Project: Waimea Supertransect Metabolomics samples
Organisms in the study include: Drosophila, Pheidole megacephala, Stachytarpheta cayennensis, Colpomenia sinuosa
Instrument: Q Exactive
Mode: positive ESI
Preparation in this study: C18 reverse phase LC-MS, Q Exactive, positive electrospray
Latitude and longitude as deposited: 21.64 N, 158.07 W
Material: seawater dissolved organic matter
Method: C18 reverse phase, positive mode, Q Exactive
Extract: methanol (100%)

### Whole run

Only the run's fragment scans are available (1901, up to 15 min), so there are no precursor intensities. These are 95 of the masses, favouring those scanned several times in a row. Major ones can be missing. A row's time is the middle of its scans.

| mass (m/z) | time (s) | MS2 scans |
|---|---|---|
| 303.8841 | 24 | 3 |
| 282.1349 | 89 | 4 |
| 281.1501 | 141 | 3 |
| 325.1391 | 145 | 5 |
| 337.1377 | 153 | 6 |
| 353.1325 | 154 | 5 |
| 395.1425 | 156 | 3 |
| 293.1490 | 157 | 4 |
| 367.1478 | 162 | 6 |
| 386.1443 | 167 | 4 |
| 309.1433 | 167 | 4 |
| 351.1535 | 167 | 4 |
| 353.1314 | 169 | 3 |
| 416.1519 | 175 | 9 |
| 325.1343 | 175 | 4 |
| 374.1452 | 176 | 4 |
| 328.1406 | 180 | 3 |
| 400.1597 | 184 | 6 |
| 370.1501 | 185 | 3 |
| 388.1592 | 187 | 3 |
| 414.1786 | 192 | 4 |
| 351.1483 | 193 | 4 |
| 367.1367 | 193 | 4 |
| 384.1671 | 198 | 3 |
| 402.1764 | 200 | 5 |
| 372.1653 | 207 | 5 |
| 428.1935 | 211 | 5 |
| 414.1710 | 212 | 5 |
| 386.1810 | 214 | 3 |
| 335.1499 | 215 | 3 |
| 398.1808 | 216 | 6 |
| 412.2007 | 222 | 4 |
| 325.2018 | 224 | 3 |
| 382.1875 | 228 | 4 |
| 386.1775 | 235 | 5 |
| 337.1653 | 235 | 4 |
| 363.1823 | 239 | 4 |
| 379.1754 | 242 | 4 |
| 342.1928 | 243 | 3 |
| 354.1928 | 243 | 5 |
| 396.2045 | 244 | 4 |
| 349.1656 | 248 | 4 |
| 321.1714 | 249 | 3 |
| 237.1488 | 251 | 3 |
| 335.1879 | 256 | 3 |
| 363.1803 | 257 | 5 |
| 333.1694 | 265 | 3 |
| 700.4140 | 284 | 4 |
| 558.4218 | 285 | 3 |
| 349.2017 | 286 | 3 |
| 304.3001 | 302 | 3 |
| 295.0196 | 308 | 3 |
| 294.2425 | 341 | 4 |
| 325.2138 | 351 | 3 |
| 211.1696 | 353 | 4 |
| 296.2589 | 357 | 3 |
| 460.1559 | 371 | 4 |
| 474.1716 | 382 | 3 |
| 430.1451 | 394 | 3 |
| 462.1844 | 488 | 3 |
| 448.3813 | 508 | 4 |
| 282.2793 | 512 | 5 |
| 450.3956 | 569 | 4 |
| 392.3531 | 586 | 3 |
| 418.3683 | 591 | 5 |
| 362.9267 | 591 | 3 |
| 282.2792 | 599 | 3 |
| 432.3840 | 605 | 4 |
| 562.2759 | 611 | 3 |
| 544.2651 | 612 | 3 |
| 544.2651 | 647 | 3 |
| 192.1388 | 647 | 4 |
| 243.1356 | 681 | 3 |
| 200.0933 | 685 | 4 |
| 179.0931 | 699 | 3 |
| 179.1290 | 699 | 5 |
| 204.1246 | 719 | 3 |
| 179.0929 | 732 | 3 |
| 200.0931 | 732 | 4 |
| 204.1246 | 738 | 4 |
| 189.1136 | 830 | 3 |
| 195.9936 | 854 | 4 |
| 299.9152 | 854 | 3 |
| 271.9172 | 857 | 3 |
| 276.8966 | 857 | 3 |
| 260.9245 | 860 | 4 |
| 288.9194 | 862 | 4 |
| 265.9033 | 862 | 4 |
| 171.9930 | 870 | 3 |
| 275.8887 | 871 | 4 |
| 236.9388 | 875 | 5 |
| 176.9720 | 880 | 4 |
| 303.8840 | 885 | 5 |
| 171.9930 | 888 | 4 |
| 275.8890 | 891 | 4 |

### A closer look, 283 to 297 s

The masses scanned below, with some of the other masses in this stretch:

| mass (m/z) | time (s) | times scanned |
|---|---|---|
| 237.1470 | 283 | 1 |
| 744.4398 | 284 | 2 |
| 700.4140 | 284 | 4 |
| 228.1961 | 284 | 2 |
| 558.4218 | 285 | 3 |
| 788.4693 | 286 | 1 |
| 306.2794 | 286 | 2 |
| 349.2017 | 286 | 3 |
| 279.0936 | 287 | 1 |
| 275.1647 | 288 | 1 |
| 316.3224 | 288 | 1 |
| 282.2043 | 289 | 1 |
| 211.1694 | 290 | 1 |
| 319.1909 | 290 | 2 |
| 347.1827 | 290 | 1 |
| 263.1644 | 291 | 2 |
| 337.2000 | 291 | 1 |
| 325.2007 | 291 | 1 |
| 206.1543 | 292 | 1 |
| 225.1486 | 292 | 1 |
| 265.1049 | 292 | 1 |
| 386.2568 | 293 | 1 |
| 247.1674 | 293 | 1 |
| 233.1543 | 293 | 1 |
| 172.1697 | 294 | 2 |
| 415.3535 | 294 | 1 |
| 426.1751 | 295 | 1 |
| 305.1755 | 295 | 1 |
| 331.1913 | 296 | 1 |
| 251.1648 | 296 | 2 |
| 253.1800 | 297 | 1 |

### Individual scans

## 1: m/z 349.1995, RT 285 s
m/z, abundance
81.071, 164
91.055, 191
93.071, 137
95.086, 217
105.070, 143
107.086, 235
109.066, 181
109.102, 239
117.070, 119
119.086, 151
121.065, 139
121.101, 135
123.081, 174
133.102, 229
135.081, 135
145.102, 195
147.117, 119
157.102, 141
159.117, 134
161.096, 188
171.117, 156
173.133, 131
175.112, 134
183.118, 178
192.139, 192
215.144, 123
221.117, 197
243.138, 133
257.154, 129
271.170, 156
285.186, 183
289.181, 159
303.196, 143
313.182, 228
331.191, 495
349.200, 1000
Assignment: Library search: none. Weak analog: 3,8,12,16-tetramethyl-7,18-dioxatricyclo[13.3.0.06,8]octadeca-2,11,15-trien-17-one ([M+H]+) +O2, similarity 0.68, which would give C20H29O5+. Formula candidates: C18H30NaO5+, score 0.11. Losses from the precursor: H2O to 331.191. Small ions: 173.133 C13H17+, 171.117 C13H15+, 159.117 C12H15+, 157.102 C12H13+, 147.117 C11H15+, 145.102 C11H13+, 135.081 C9H11O+, 133.102 C10H13+, 123.081 C8H11O+, 121.101 C9H13+, 121.065 C8H9O+, 119.086 C9H11+, 117.070 C9H9+, 109.102 C8H13+, 109.066 C7H9O+, 107.086 C8H11+, 105.070 C8H9+, 95.086 C7H11+, 93.071 C7H9+, 91.055 C7H7+, 81.071 C6H9+. Commonly read as 91.055 (benzyl or tropylium), though other structures fit.

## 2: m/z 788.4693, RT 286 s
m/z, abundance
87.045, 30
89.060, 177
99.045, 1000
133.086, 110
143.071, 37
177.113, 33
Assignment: C36H70NO17+; most likely C36H66O17 as [M+NH4]+. No structure assigned.
Peak formulas, by exact mass: 133.086: C6H13O3+; 99.045: C5H7O2+; 89.060: C4H9O2+

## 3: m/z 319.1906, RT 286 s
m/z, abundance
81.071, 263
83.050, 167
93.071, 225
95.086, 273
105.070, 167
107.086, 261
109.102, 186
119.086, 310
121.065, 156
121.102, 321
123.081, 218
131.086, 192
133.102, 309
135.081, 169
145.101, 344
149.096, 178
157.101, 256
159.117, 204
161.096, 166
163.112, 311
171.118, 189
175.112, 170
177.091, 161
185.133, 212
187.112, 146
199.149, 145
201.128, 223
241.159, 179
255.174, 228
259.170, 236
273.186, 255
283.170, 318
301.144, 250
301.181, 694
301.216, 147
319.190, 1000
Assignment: The ion is C19H27O4+.
Peak formulas, by exact mass: 319.190: C19H27O4+ (precursor); 301.181: C19H25O3+; 283.170: C19H23O2+; 273.186: C18H25O2+; 259.170: C17H23O2+; 241.159: C17H21O+; 201.128: C14H17O+; 199.149: C15H19+; 187.112: C13H15O+; 185.133: C14H17+; 177.091: C11H13O2+; 175.112: C12H15O+; 171.118: C13H15+; 163.112: C11H15O+; 161.096: C11H13O+; 159.117: C12H15+; 157.101: C12H13+; 149.096: C10H13O+; 145.101: C11H13+; 135.081: C9H11O+; 133.102: C10H13+; 131.086: C10H11+; 123.081: C8H11O+; 121.102: C9H13+; 121.065: C8H9O+; 119.086: C9H11+; 109.102: C8H13+; 107.086: C8H11+; 105.070: C8H9+; 95.086: C7H11+; 93.071: C7H9+; 83.050: C5H7O+; 81.071: C6H9+

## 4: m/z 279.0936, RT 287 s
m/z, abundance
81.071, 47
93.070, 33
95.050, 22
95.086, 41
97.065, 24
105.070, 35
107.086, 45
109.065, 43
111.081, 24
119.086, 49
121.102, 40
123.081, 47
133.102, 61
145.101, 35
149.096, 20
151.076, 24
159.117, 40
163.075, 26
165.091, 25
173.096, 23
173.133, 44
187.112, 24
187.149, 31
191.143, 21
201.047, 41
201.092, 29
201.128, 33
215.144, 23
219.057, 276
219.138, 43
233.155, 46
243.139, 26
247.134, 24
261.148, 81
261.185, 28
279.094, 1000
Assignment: Best ion formula, uncertain: C18H16OP+.

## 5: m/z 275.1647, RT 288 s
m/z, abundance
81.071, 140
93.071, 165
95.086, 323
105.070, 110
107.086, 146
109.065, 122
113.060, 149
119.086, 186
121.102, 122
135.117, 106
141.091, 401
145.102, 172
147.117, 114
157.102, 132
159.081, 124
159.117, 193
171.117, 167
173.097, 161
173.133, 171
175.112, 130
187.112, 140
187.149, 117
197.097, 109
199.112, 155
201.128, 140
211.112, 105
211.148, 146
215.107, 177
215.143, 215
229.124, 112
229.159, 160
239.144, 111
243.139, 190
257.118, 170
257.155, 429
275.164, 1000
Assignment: The ion is C17H23O3+.
Peak formulas, by exact mass: 275.164: C17H23O3+ (precursor); 257.155: C17H21O2+; 243.139: C16H19O2+; 239.144: C17H19O+; 229.159: C16H21O+; 229.124: C15H17O2+; 215.107: C14H15O2+; 211.112: C15H15O+; 201.128: C14H17O+; 199.112: C14H15O+; 197.097: C14H13O+; 187.149: C14H19+; 187.112: C13H15O+; 175.112: C12H15O+; 173.133: C13H17+; 173.097: C12H13O+; 171.117: C13H15+; 159.117: C12H15+; 159.081: C11H11O+; 157.102: C12H13+; 147.117: C11H15+; 145.102: C11H13+; 141.091: C8H13O2+; 135.117: C10H15+; 121.102: C9H13+; 119.086: C9H11+; 113.060: C6H9O2+; 109.065: C7H9O+; 107.086: C8H11+; 105.070: C8H9+; 95.086: C7H11+; 93.071: C7H9+; 81.071: C6H9+

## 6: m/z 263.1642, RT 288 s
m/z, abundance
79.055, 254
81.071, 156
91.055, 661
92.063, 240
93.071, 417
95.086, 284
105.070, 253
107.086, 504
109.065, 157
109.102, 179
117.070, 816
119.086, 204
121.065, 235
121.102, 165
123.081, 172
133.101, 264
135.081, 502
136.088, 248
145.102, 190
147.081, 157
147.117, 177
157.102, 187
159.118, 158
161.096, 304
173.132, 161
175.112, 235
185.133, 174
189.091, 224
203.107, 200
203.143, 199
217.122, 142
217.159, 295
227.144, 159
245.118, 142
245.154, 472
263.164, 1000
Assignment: Level 3: related to the [M+H]+ ion of 8-[3-oxo-2-[(E)-pent-2-enyl]cyclopenten-1-yl]octanoic acid, CCC=CCC1=C(CCCCCCCC(=O)O)CCC1=O, with -C2H6 (-30.0470 Da). So [M+H]+ of C16H22O3. The link is tentative.
Peak formulas, by exact mass: 263.164: C16H23O3+ (precursor); 245.154: C16H21O2+; 227.144: C16H19O+; 217.159: C15H21O+; 203.107: C13H15O2+; 189.091: C12H13O2+; 175.112: C12H15O+; 161.096: C11H13O+; 159.118: C12H15+; 157.102: C12H13+; 147.117: C11H15+; 147.081: C10H11O+; 145.102: C11H13+; 135.081: C9H11O+; 133.101: C10H13+; 123.081: C8H11O+; 121.102: C9H13+; 121.065: C8H9O+; 119.086: C9H11+; 117.070: C9H9+; 109.102: C8H13+; 109.065: C7H9O+; 107.086: C8H11+; 105.070: C8H9+; 95.086: C7H11+; 93.071: C7H9+; 91.055: C7H7+; 81.071: C6H9+; 79.055: C6H7+

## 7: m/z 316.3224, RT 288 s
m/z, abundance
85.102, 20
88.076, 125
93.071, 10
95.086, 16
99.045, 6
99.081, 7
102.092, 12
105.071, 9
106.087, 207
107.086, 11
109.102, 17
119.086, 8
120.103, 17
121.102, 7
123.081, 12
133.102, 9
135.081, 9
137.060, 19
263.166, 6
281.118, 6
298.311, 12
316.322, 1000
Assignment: The ion is C19H42NO2+.
Peak formulas, by exact mass: 316.322: C19H42NO2+ (precursor); 298.311: C19H40NO+; 109.102: C8H13+; 107.086: C8H11+; 95.086: C7H11+; 93.071: C7H9+; 85.102: C6H13+

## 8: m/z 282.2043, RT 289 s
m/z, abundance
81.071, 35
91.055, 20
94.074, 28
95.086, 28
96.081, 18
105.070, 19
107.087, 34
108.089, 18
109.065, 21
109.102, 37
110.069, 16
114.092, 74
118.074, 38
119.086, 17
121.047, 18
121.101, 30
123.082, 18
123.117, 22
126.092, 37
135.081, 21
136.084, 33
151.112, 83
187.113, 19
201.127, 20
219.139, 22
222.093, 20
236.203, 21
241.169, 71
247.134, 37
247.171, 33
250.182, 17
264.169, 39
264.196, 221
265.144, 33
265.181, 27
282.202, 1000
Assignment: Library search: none. Formula: undetermined. Small ions: 114.092 C6H12NO+, 81.071 C6H9+.

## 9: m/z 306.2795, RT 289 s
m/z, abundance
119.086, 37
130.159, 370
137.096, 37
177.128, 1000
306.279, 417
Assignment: C20H36NO+; most likely C20H35NO as [M+H]+. No structure assigned. Likely class: Benzene and substituted derivatives.
Ranked candidates for C20H35NO [M+H]+: 0.34 2-tert-butyl-6-[(dibutylamino)methyl]-4-methylphenol, CCCCN(CCCC)Cc1cc(C)cc(C(C)(C)C)c1O; 0.04 2-tert-butyl-4-[(dibutylamino)methyl]-6-methylphenol, CCCCN(CCCC)Cc1cc(C)c(O)c(C(C)(C)C)c1; 0.62 other
Peak formulas, by exact mass: 306.279: C20H36NO+ (precursor); 177.128: C12H17O+; 130.159: C8H20N+

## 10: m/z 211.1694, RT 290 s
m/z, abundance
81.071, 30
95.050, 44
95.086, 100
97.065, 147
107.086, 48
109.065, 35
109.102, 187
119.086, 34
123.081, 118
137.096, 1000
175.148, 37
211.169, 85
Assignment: The ion is C13H23O2+.
Peak formulas, by exact mass: 211.169: C13H23O2+ (precursor); 137.096: C9H13O+; 123.081: C8H11O+; 109.102: C8H13+; 107.086: C8H11+; 97.065: C6H9O+; 95.086: C7H11+; 95.050: C6H7O+

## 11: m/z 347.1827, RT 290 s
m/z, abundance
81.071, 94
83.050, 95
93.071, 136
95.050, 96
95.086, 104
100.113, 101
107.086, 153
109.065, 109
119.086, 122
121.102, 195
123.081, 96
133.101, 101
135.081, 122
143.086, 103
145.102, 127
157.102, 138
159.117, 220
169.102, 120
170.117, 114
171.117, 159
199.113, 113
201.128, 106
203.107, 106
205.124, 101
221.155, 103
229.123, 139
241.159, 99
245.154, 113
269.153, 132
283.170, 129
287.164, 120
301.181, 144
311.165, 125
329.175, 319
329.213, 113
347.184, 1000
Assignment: C18H28NaO5+; most likely C18H28O5 as [M+Na]+. No structure assigned. This ion alone may not settle the call.
Peak formulas, by exact mass: 347.184: C18H28NaO5+ (precursor); 329.175: C18H26NaO4+; 287.164: C16H24NaO3+; 269.153: C16H22NaO2+; 245.154: C16H21O2+; 241.159: C17H21O+; 229.123: C15H17O2+; 221.155: C14H21O2+; 205.124: C13H17O2+; 203.107: C13H15O2+; 201.128: C14H17O+; 171.117: C13H15+; 169.102: C13H13+; 159.117: C12H15+; 157.102: C12H13+; 145.102: C11H13+; 143.086: C11H11+; 135.081: C9H11O+; 133.101: C10H13+; 123.081: C8H11O+; 121.102: C9H13+; 119.086: C9H11+; 109.065: C7H9O+; 107.086: C8H11+; 95.086: C7H11+; 95.050: C6H7O+; 93.071: C7H9+; 83.050: C5H7O+; 81.071: C6H9+

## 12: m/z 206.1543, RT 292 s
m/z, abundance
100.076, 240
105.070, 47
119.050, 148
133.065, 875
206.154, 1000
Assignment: C13H20NO+; most likely C13H19NO as [M+H]+. No structure assigned. Likely class: Benzene and substituted derivatives.
Peak formulas, by exact mass: 206.154: C13H20NO+ (precursor); 133.065: C9H9O+; 119.050: C8H7O+; 105.070: C8H9+; 100.076: C5H10NO+

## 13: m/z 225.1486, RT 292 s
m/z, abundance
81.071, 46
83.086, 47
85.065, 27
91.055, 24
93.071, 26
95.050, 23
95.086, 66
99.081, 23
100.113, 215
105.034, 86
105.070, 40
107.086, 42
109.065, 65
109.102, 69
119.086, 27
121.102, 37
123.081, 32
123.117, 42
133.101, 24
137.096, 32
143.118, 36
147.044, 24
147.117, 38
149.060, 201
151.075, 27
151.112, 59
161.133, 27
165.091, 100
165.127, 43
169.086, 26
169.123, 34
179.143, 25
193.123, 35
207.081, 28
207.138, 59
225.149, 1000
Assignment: C13H21O3+; most likely C13H20O3 as [M+H]+. No structure assigned.
Peak formulas, by exact mass: 225.149: C13H21O3+ (precursor); 207.138: C13H19O2+; 193.123: C12H17O2+; 179.143: C12H19O+; 169.123: C10H17O2+; 169.086: C9H13O3+; 165.127: C11H17O+; 165.091: C10H13O2+; 161.133: C12H17+; 151.112: C10H15O+; 151.075: C9H11O2+; 147.117: C11H15+; 137.096: C9H13O+; 133.101: C10H13+; 123.117: C9H15+; 123.081: C8H11O+; 121.102: C9H13+; 119.086: C9H11+; 109.102: C8H13+; 109.065: C7H9O+; 107.086: C8H11+; 105.070: C8H9+; 105.034: C7H5O+; 99.081: C6H11O+; 95.086: C7H11+; 95.050: C6H7O+; 93.071: C7H9+; 91.055: C7H7+; 85.065: C5H9O+; 83.086: C6H11+; 81.071: C6H9+

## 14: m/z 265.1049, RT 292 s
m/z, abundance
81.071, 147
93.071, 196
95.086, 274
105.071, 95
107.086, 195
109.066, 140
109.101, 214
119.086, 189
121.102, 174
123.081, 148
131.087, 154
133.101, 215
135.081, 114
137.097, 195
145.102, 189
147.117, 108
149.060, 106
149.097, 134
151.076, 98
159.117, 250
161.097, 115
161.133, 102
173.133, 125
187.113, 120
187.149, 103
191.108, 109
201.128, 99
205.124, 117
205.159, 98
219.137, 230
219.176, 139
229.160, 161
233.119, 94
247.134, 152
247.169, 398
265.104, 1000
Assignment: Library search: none. Formula: undetermined. Small ions: 137.097 C9H13O+, 135.081 C9H11O+, 133.101 C10H13+, 123.081 C8H11O+, 121.102 C9H13+, 119.086 C9H11+, 109.101 C8H13+, 109.066 C7H9O+, 107.086 C8H11+, 105.071 C8H9+, 95.086 C7H11+, 93.071 C7H9+, 81.071 C6H9+.

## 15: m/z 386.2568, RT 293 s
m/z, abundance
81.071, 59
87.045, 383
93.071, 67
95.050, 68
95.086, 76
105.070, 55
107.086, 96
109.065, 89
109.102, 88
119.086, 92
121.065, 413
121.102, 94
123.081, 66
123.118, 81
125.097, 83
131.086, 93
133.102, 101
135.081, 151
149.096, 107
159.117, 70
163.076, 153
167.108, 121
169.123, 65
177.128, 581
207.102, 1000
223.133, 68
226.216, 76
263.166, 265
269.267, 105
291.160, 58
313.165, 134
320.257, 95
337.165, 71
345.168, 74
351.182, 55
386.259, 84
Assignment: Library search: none. Formula: undetermined. Small ions: 169.123 C10H17O2+, 159.117 C12H15+, 135.081 C9H11O+, 133.102 C10H13+, 131.086 C10H11+, 125.097 C8H13O+, 123.118 C9H15+, 121.102 C9H13+, 121.065 C8H9O+, 119.086 C9H11+, 109.102 C8H13+, 109.065 C7H9O+, 107.086 C8H11+, 105.070 C8H9+, 95.086 C7H11+, 95.050 C6H7O+, 93.071 C7H9+, 87.045 C4H7O2+, 81.071 C6H9+.

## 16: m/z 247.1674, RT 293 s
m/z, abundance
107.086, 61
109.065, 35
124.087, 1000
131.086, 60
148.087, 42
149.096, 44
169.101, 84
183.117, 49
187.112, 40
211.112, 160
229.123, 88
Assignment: The ion at 124.087 would be the monomer if this is a proton-bound dimer. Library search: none. Formula: undetermined. Small ions: 124.087 C6H10N3+, 107.086 C8H11+.

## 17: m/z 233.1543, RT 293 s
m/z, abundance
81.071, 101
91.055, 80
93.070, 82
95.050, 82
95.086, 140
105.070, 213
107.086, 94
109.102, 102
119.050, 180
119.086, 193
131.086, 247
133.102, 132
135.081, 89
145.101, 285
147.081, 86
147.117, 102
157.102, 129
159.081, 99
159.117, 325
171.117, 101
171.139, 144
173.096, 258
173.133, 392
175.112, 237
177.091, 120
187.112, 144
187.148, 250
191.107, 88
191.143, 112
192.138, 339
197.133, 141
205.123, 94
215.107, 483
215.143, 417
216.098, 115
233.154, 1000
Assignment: The ion is C15H21O2+.
Peak formulas, by exact mass: 233.154: C15H21O2+ (precursor); 205.123: C13H17O2+; 197.133: C15H17+; 191.143: C13H19O+; 191.107: C12H15O2+; 187.148: C14H19+; 187.112: C13H15O+; 177.091: C11H13O2+; 175.112: C12H15O+; 173.133: C13H17+; 173.096: C12H13O+; 171.117: C13H15+; 159.117: C12H15+; 159.081: C11H11O+; 157.102: C12H13+; 147.117: C11H15+; 147.081: C10H11O+; 145.101: C11H13+; 135.081: C9H11O+; 133.102: C10H13+; 131.086: C10H11+; 119.086: C9H11+; 119.050: C8H7O+; 109.102: C8H13+; 107.086: C8H11+; 105.070: C8H9+; 95.086: C7H11+; 95.050: C6H7O+; 93.070: C7H9+; 91.055: C7H7+; 81.071: C6H9+

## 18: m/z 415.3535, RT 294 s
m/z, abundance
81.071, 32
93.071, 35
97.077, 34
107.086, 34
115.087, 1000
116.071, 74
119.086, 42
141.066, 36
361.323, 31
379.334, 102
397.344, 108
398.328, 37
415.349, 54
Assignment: C23H47N2O4+; most likely C23H46N2O4 as [M+H]+. No structure assigned. Likely class: Carboxylic acids and derivatives.
Ranked candidates for C23H46N2O4 [M+H]+: 0.11 3-hydroxyoctadecanoyl ornithine, CCCCCCCCCCCCCCCC(O)CC(=O)NC(CCCN)C(=O)O; 0.89 other
Peak formulas, by exact mass: 397.344: C23H45N2O3+; 379.334: C23H43N2O2+; 119.086: C9H11+; 116.071: C5H10NO2+; 115.087: C5H11N2O+

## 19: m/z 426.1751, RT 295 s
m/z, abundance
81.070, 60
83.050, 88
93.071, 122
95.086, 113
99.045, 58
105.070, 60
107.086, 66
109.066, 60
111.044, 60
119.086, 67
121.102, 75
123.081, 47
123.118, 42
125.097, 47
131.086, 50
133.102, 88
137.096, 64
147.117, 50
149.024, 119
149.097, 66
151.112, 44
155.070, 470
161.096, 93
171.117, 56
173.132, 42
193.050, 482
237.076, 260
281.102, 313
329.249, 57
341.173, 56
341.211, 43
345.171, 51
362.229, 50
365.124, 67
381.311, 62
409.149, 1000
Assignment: C20H28NO9+; most likely C20H24O9 as [M+NH4]+. No structure assigned.
Ranked candidates for C20H24O9 [M+NH4]+: 0.10 O=C1CCCCC(=O)OCCOC(=O)c2cccc(c2)C(=O)OCCOCCO1; 0.05 O=C1CCCCC(=O)OCCOC(=O)c2ccccc2C(=O)OCCOCCO1; 0.85 other
Peak formulas, by exact mass: 409.149: C20H25O9+; 365.124: C18H21O8+; 281.102: C14H17O6+; 237.076: C12H13O5+; 193.050: C10H9O4+; 173.132: C13H17+; 171.117: C13H15+; 161.096: C11H13O+; 155.070: C8H11O3+; 151.112: C10H15O+; 149.097: C10H13O+; 149.024: C8H5O3+; 147.117: C11H15+; 137.096: C9H13O+; 133.102: C10H13+; 131.086: C10H11+; 125.097: C8H13O+; 123.118: C9H15+; 123.081: C8H11O+; 121.102: C9H13+; 119.086: C9H11+; 111.044: C6H7O2+; 109.066: C7H9O+; 107.086: C8H11+; 105.070: C8H9+; 99.045: C5H7O2+; 95.086: C7H11+; 93.071: C7H9+; 83.050: C5H7O+; 81.070: C6H9+

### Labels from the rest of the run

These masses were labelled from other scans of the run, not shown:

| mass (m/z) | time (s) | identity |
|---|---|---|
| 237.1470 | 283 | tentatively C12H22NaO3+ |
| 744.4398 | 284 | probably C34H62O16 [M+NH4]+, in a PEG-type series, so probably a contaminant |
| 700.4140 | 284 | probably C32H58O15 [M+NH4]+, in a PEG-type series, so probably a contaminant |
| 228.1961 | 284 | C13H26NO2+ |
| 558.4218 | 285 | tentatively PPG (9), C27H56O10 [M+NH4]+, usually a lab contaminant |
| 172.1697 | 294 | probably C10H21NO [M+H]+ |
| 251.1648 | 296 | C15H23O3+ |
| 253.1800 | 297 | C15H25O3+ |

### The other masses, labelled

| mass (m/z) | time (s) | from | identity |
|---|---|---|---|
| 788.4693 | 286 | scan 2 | probably C36H66O17 [M+NH4]+ |
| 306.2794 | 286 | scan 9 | probably C20H35NO [M+H]+ |
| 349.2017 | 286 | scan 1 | unassigned |
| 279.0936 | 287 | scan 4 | tentatively C18H16OP+ |
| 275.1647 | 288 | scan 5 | C17H23O3+ |
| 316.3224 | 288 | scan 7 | C19H42NO2+ |
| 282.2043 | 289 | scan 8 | unassigned |
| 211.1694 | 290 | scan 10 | C13H23O2+ |
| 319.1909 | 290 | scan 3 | C19H27O4+ |
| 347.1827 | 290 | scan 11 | probably C18H28O5 [M+Na]+ |
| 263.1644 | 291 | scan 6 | probably C16H22O3 [M+H]+ |
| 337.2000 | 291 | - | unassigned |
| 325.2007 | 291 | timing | probably [M+H]+ of the molecule that gives 347.1827 (C18H28O5) |
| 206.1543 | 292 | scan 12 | probably C13H19NO [M+H]+ |
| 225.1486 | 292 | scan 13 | probably C13H20O3 [M+H]+ |
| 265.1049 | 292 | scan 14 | unassigned |
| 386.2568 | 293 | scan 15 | unassigned |
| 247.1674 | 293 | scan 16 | unassigned |
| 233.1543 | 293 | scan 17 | C15H21O2+ |
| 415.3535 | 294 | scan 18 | probably C23H46N2O4 [M+H]+ |
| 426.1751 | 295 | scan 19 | probably C20H24O9 [M+NH4]+ |
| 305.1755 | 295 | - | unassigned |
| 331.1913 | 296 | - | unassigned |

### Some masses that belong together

- At 290 s, 2 masses probably come from one molecule, C18H28O5: 347.1827 [M+Na]+ and 325.2007 [M+H]+.